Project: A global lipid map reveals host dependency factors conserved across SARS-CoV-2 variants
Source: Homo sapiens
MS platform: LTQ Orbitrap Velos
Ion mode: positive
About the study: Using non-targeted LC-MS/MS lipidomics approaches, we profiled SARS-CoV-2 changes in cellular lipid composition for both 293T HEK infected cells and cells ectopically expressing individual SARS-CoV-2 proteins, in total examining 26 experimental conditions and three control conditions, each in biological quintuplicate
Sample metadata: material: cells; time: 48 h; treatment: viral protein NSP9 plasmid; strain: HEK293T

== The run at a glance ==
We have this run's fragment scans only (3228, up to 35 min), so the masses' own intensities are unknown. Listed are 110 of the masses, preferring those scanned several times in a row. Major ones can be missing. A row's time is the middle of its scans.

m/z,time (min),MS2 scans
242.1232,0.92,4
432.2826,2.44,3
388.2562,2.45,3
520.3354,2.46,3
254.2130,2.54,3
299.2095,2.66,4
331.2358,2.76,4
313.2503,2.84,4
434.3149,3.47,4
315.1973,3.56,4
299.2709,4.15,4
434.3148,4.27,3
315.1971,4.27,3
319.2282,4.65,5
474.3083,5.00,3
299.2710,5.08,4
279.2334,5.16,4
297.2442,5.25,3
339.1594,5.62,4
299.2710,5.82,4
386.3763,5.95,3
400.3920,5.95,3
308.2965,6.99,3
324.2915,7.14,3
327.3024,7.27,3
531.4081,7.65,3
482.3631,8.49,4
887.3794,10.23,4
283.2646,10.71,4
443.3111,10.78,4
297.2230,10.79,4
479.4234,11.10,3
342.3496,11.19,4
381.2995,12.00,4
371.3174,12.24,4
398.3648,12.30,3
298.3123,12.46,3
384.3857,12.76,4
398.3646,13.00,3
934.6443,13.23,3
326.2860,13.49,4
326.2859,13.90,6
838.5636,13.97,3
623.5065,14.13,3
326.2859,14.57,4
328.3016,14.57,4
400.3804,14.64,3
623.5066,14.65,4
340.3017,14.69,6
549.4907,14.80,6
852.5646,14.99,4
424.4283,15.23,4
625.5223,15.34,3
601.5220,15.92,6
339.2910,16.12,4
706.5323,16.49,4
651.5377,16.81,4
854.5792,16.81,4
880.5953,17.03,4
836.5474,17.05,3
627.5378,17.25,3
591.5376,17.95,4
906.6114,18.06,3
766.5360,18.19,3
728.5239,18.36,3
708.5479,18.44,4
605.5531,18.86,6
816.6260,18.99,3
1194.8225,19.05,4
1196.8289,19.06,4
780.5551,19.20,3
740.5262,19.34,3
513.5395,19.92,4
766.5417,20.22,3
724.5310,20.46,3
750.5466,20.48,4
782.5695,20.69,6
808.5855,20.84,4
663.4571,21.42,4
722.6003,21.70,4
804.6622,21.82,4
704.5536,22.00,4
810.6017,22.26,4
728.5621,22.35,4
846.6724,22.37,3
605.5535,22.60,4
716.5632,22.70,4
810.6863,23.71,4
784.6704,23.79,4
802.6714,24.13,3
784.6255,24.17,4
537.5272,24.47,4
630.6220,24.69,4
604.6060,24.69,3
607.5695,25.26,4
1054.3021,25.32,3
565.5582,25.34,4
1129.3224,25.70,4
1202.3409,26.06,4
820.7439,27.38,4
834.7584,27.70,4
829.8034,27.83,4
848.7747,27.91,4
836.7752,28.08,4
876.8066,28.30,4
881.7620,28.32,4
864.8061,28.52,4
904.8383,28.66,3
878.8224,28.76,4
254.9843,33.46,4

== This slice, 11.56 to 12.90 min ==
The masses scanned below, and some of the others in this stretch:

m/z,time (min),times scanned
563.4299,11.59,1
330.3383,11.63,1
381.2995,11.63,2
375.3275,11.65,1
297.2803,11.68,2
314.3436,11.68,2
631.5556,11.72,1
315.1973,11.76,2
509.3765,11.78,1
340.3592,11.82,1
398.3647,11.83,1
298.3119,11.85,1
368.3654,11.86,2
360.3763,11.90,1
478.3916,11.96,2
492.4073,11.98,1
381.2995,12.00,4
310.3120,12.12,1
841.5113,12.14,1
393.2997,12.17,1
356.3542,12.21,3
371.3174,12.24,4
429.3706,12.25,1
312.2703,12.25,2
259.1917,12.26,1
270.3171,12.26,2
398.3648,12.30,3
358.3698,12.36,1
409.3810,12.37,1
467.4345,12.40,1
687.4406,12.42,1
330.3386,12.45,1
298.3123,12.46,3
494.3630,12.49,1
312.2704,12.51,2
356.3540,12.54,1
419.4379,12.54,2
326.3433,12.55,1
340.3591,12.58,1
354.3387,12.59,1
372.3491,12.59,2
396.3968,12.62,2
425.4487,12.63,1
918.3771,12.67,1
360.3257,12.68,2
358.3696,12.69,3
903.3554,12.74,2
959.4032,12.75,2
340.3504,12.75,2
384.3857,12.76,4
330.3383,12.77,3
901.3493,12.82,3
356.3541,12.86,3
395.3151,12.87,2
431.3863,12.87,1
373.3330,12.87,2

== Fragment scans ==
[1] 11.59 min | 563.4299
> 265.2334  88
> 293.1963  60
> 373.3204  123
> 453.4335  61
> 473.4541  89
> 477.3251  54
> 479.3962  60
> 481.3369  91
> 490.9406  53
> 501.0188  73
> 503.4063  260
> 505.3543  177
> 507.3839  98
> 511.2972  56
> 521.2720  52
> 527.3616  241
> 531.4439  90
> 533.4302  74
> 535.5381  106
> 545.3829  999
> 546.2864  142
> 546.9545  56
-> Best ion formula, uncertain: C29H59N2O8+. This ion alone may not settle the call. Much of the strong signal is not assigned to this ion.

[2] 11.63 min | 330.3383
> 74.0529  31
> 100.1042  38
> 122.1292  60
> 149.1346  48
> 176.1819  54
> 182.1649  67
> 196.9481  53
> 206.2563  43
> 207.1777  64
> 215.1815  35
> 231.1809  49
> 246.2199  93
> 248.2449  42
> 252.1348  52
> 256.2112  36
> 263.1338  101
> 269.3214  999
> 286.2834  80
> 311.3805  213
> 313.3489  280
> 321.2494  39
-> The ion is C20H44NO2+. Estimated probability 0.97.
Chance of each structure for C20H40O2 [M+NH4]+: eicosanoate, CCCCCCCCCCCCCCCCCCCC(=O)O (0.10); ethyl stearate, CCCCCCCCCCCCCCCCCC(=O)OCC (0.06); Decyl decanoate, CCCCCCCCCCOC(=O)CCCCCCCCC (0.03); other (0.81)
Peak assignments: 269.3214 C19H41+ (CH3NO2 lost)

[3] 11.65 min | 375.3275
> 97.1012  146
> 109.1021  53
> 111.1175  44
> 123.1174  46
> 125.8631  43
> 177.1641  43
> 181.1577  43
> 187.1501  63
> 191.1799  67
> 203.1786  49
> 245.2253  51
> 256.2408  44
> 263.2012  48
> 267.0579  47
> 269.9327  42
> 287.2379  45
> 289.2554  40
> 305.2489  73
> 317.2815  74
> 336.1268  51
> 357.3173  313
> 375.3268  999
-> The ion is C25H43O2+. Estimated probability 0.96.
Peak assignments: 97.1012 C7H13+; 109.1021 C8H13+; 111.1175 C8H15+; 123.1174 C9H15+; 177.1641 C13H21+; 187.1501 C14H19+; 191.1799 C14H23+; 263.2012 C17H27O2+; 287.2379 C20H31O+ (C5H12O lost); 289.2554 C20H33O+ (C5H10O lost); 305.2489 C20H33O2+ (C5H10 lost); 357.3173 C25H41O+ (H2O lost); 375.3268 C25H43O2+ (precursor)

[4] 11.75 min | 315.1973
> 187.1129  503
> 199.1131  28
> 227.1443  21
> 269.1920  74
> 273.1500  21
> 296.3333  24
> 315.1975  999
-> [M+H]+, C20H26O3, C1CCC(C)(C(=O)O)C2CC(=O)c3cc(C(C)C)ccc3C12C, 1,4a-dimethyl-9-oxo-7-propan-2-yl-3,4,10,10a-tetrahydro-2H-phenanthrene-1-carboxylic acid [level 2].
Peak assignments: 187.1129 C13H15O+; 199.1131 C14H15O+; 227.1443 C16H19O+ (C4H8O2 lost); 269.1920 C19H25O+ (CH2O2 lost); 273.1500 C17H21O3+ (C3H6 lost); 315.1975 C20H27O3+ (precursor)

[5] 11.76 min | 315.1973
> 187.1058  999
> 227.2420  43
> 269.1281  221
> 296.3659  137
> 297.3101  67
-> The ion is C20H27O3+. This scan alone may not settle the call. Much of the strong signal is not assigned to this ion.

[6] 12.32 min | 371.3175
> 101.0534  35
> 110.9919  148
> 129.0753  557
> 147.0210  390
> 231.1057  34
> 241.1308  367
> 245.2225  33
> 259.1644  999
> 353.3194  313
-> The ion is C22H43O4+. This scan alone may not settle the call. Much of the strong signal is not assigned to this ion.

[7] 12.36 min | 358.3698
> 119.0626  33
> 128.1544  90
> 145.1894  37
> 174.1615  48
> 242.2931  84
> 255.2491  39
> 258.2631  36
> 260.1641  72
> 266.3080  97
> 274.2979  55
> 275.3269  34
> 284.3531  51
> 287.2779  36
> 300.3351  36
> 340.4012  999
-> Best ion formula, uncertain: C22H48NO2+. Much of the strong signal is not assigned to this ion.

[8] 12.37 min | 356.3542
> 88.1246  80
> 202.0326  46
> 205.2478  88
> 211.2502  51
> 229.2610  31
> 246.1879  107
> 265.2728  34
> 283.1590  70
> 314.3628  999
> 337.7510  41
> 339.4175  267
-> The ion is C22H46NO2+. Much of the strong signal is not assigned to this ion.

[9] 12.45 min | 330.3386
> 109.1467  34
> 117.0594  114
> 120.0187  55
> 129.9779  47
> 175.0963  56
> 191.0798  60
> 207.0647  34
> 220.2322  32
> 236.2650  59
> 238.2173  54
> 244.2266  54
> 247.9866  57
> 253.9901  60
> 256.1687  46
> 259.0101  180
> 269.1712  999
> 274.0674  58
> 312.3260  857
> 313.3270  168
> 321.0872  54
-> Best ion formula, uncertain: C20H44NO2+. Much of the strong signal is not assigned to this ion.

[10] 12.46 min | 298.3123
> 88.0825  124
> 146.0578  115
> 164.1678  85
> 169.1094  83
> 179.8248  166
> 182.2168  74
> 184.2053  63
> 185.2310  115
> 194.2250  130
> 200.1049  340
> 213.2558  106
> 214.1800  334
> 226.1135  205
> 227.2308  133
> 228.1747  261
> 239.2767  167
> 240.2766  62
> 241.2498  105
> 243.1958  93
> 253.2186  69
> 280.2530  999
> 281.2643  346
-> Best ion formula, uncertain: C19H40NO+. Much of the strong signal is not assigned to this ion.

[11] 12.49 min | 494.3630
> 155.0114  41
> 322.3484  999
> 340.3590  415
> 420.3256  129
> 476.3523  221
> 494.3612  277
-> [M+H]+ of LPE O-20:1, C25H52NO6P. Estimated probability 0.91.
Peak assignments: 155.0114 C3H8O5P+; 322.3484 C22H44N+; 340.3590 C22H46NO+; 420.3256 C22H47NO4P+ (C3H6O2 lost); 476.3523 C25H51NO5P+ (H2O lost); 494.3612 C25H53NO6P+ (precursor)

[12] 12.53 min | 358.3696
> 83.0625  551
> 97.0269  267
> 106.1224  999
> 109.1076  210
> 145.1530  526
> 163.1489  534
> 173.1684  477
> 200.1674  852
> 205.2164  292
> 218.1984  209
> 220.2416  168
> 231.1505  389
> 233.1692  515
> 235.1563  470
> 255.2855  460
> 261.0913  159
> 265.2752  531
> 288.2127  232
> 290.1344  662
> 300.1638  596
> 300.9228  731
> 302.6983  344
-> Best ion formula, uncertain: C22H48NO2+. Much of the strong signal is not assigned to this ion.

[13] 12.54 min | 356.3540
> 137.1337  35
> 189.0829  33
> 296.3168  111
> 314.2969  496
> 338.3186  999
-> The ion is C22H46NO2+. Estimated probability 0.98.

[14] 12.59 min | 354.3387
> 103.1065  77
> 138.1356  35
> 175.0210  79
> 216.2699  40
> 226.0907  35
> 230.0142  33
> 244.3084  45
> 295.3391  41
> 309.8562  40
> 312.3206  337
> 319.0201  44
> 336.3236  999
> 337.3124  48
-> Best ion formula, uncertain: C22H44NO2+.

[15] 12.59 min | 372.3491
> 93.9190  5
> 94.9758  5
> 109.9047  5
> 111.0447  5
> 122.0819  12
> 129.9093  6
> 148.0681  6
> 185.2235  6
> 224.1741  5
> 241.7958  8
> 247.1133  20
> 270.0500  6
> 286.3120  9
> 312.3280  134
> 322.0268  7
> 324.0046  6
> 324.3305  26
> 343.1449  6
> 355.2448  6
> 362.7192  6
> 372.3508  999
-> The ion is C22H46NO3+. This scan alone may not settle the call. Estimated probability 0.91.
Peak assignments: 111.0447 C6H7O2+; 122.0819 C4H12NO3+; 286.3120 C18H40NO+ (C4H6O2 lost); 312.3280 C20H42NO+ (C2H4O2 lost); 372.3508 C22H46NO3+ (precursor)

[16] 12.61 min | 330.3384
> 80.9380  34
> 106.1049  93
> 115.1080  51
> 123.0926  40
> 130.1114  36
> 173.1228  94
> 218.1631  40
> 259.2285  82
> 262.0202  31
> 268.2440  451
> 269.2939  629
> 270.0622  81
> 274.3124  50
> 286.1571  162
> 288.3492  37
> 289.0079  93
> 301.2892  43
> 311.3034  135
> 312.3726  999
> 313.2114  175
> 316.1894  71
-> Best ion formula, uncertain: C20H44NO2+. Much of the strong signal is not assigned to this ion.

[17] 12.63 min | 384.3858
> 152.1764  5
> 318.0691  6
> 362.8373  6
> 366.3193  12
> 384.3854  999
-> The ion is C24H50NO2+.

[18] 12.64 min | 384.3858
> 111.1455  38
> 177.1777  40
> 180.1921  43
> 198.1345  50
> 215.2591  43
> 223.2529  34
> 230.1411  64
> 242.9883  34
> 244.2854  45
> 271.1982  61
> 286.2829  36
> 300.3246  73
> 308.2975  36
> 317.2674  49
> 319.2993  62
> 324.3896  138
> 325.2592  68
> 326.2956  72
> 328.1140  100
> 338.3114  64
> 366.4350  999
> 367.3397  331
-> Best ion formula, uncertain: C24H50NO2+. Much of the strong signal is not assigned to this ion.

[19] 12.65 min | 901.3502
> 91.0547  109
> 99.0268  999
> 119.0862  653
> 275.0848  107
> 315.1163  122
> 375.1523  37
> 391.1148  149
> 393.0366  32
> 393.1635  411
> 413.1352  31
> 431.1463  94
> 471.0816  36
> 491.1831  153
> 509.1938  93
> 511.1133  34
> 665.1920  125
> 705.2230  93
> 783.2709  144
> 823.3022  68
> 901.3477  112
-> By mass alone: 119.0862 C9H11+, 91.0547 C7H7+. Formula: undetermined. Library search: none.

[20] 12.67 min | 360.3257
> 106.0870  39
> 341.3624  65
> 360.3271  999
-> Best ion formula, uncertain: C22H43NNaO+. This ion alone may not settle the call.

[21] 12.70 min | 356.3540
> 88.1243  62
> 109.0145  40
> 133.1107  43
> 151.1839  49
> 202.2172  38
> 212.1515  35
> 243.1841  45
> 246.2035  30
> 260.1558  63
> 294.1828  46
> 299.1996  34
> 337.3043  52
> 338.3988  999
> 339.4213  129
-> Best ion formula, uncertain: C22H46NO2+. Much of the strong signal is not assigned to this ion.

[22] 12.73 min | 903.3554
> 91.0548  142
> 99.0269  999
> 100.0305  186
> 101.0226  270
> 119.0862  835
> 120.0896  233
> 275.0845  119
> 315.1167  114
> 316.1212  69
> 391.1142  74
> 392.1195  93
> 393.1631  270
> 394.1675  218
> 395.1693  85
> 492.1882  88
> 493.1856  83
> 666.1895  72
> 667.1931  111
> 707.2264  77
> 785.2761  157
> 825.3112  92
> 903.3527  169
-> By mass alone: 119.0862 C9H11+, 91.0548 C7H7+. Formula: undetermined. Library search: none.

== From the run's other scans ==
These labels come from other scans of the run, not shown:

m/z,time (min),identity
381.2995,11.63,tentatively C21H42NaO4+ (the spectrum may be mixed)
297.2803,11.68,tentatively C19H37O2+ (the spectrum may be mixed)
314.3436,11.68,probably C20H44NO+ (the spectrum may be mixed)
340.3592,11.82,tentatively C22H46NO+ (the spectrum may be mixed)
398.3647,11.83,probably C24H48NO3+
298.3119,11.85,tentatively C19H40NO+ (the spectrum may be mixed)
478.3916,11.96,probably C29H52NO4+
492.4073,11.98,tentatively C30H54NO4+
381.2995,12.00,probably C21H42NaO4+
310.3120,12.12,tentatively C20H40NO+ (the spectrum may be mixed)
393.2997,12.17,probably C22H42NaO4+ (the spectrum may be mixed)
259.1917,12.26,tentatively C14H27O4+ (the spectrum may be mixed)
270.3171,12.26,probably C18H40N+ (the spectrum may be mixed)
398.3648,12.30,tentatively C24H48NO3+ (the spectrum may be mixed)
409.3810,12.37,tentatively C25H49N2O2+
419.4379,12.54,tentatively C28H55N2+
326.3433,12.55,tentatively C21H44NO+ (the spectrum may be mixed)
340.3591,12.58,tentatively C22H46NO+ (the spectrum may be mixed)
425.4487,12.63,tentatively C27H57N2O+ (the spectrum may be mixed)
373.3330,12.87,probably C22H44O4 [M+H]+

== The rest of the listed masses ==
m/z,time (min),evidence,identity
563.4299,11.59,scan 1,tentatively C29H59N2O8+ (the spectrum may be mixed)
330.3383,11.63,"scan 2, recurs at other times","C20H44NO2+ (perhaps background, or a peak's tail)"
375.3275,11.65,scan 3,C25H43O2+
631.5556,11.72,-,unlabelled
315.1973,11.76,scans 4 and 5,"putatively 1,4a-dimethyl-9-oxo-7-propan-2-yl-3,4,10,10a-tetrahydro-2H-phenanthrene-1-carboxylic acid, C20H26O3 [M+H]+"
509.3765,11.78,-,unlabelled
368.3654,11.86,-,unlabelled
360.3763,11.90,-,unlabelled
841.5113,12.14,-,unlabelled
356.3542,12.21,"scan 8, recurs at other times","probably C22H46NO2+ (the spectrum may be mixed) (perhaps background, or a peak's tail)"
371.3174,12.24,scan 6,probably C22H43O4+ (the spectrum may be mixed)
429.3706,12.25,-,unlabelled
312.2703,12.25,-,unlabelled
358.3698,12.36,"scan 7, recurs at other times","tentatively C22H48NO2+ (the spectrum may be mixed) (perhaps background, or a peak's tail)"
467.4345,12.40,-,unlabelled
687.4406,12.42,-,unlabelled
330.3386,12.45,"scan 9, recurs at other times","tentatively C20H44NO2+ (the spectrum may be mixed) (perhaps background, or a peak's tail)"
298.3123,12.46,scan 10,tentatively C19H40NO+ (the spectrum may be mixed)
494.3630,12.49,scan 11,"LPE O-20:1, C25H52NO6P [M+H]+"
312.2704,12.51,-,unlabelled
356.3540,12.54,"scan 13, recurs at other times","C22H46NO2+ (perhaps background, or a peak's tail)"
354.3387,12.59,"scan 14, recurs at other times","tentatively C22H44NO2+ (perhaps background, or a peak's tail)"
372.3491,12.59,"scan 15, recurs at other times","probably C22H46NO3+ (perhaps background, or a peak's tail)"
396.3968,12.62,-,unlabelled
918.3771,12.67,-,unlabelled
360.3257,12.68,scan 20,tentatively C22H43NNaO+
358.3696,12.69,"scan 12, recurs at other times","tentatively C22H48NO2+ (the spectrum may be mixed) (perhaps background, or a peak's tail)"
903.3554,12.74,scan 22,unlabelled
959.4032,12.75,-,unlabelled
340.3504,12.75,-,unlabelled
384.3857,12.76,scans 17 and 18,probably C24H50NO2+
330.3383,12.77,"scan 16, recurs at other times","tentatively C20H44NO2+ (the spectrum may be mixed) (perhaps background, or a peak's tail)"
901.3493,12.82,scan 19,unlabelled
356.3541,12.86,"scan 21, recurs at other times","tentatively C22H46NO2+ (the spectrum may be mixed) (perhaps background, or a peak's tail)"
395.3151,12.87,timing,probably [M+Na]+ of the molecule that gives 373.3330 (C22H44O4)
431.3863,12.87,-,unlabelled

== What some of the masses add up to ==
- At 12.87 min, 2 masses probably come from one molecule, C22H44O4: 373.3330 [M+H]+ and 395.3151 [M+Na]+.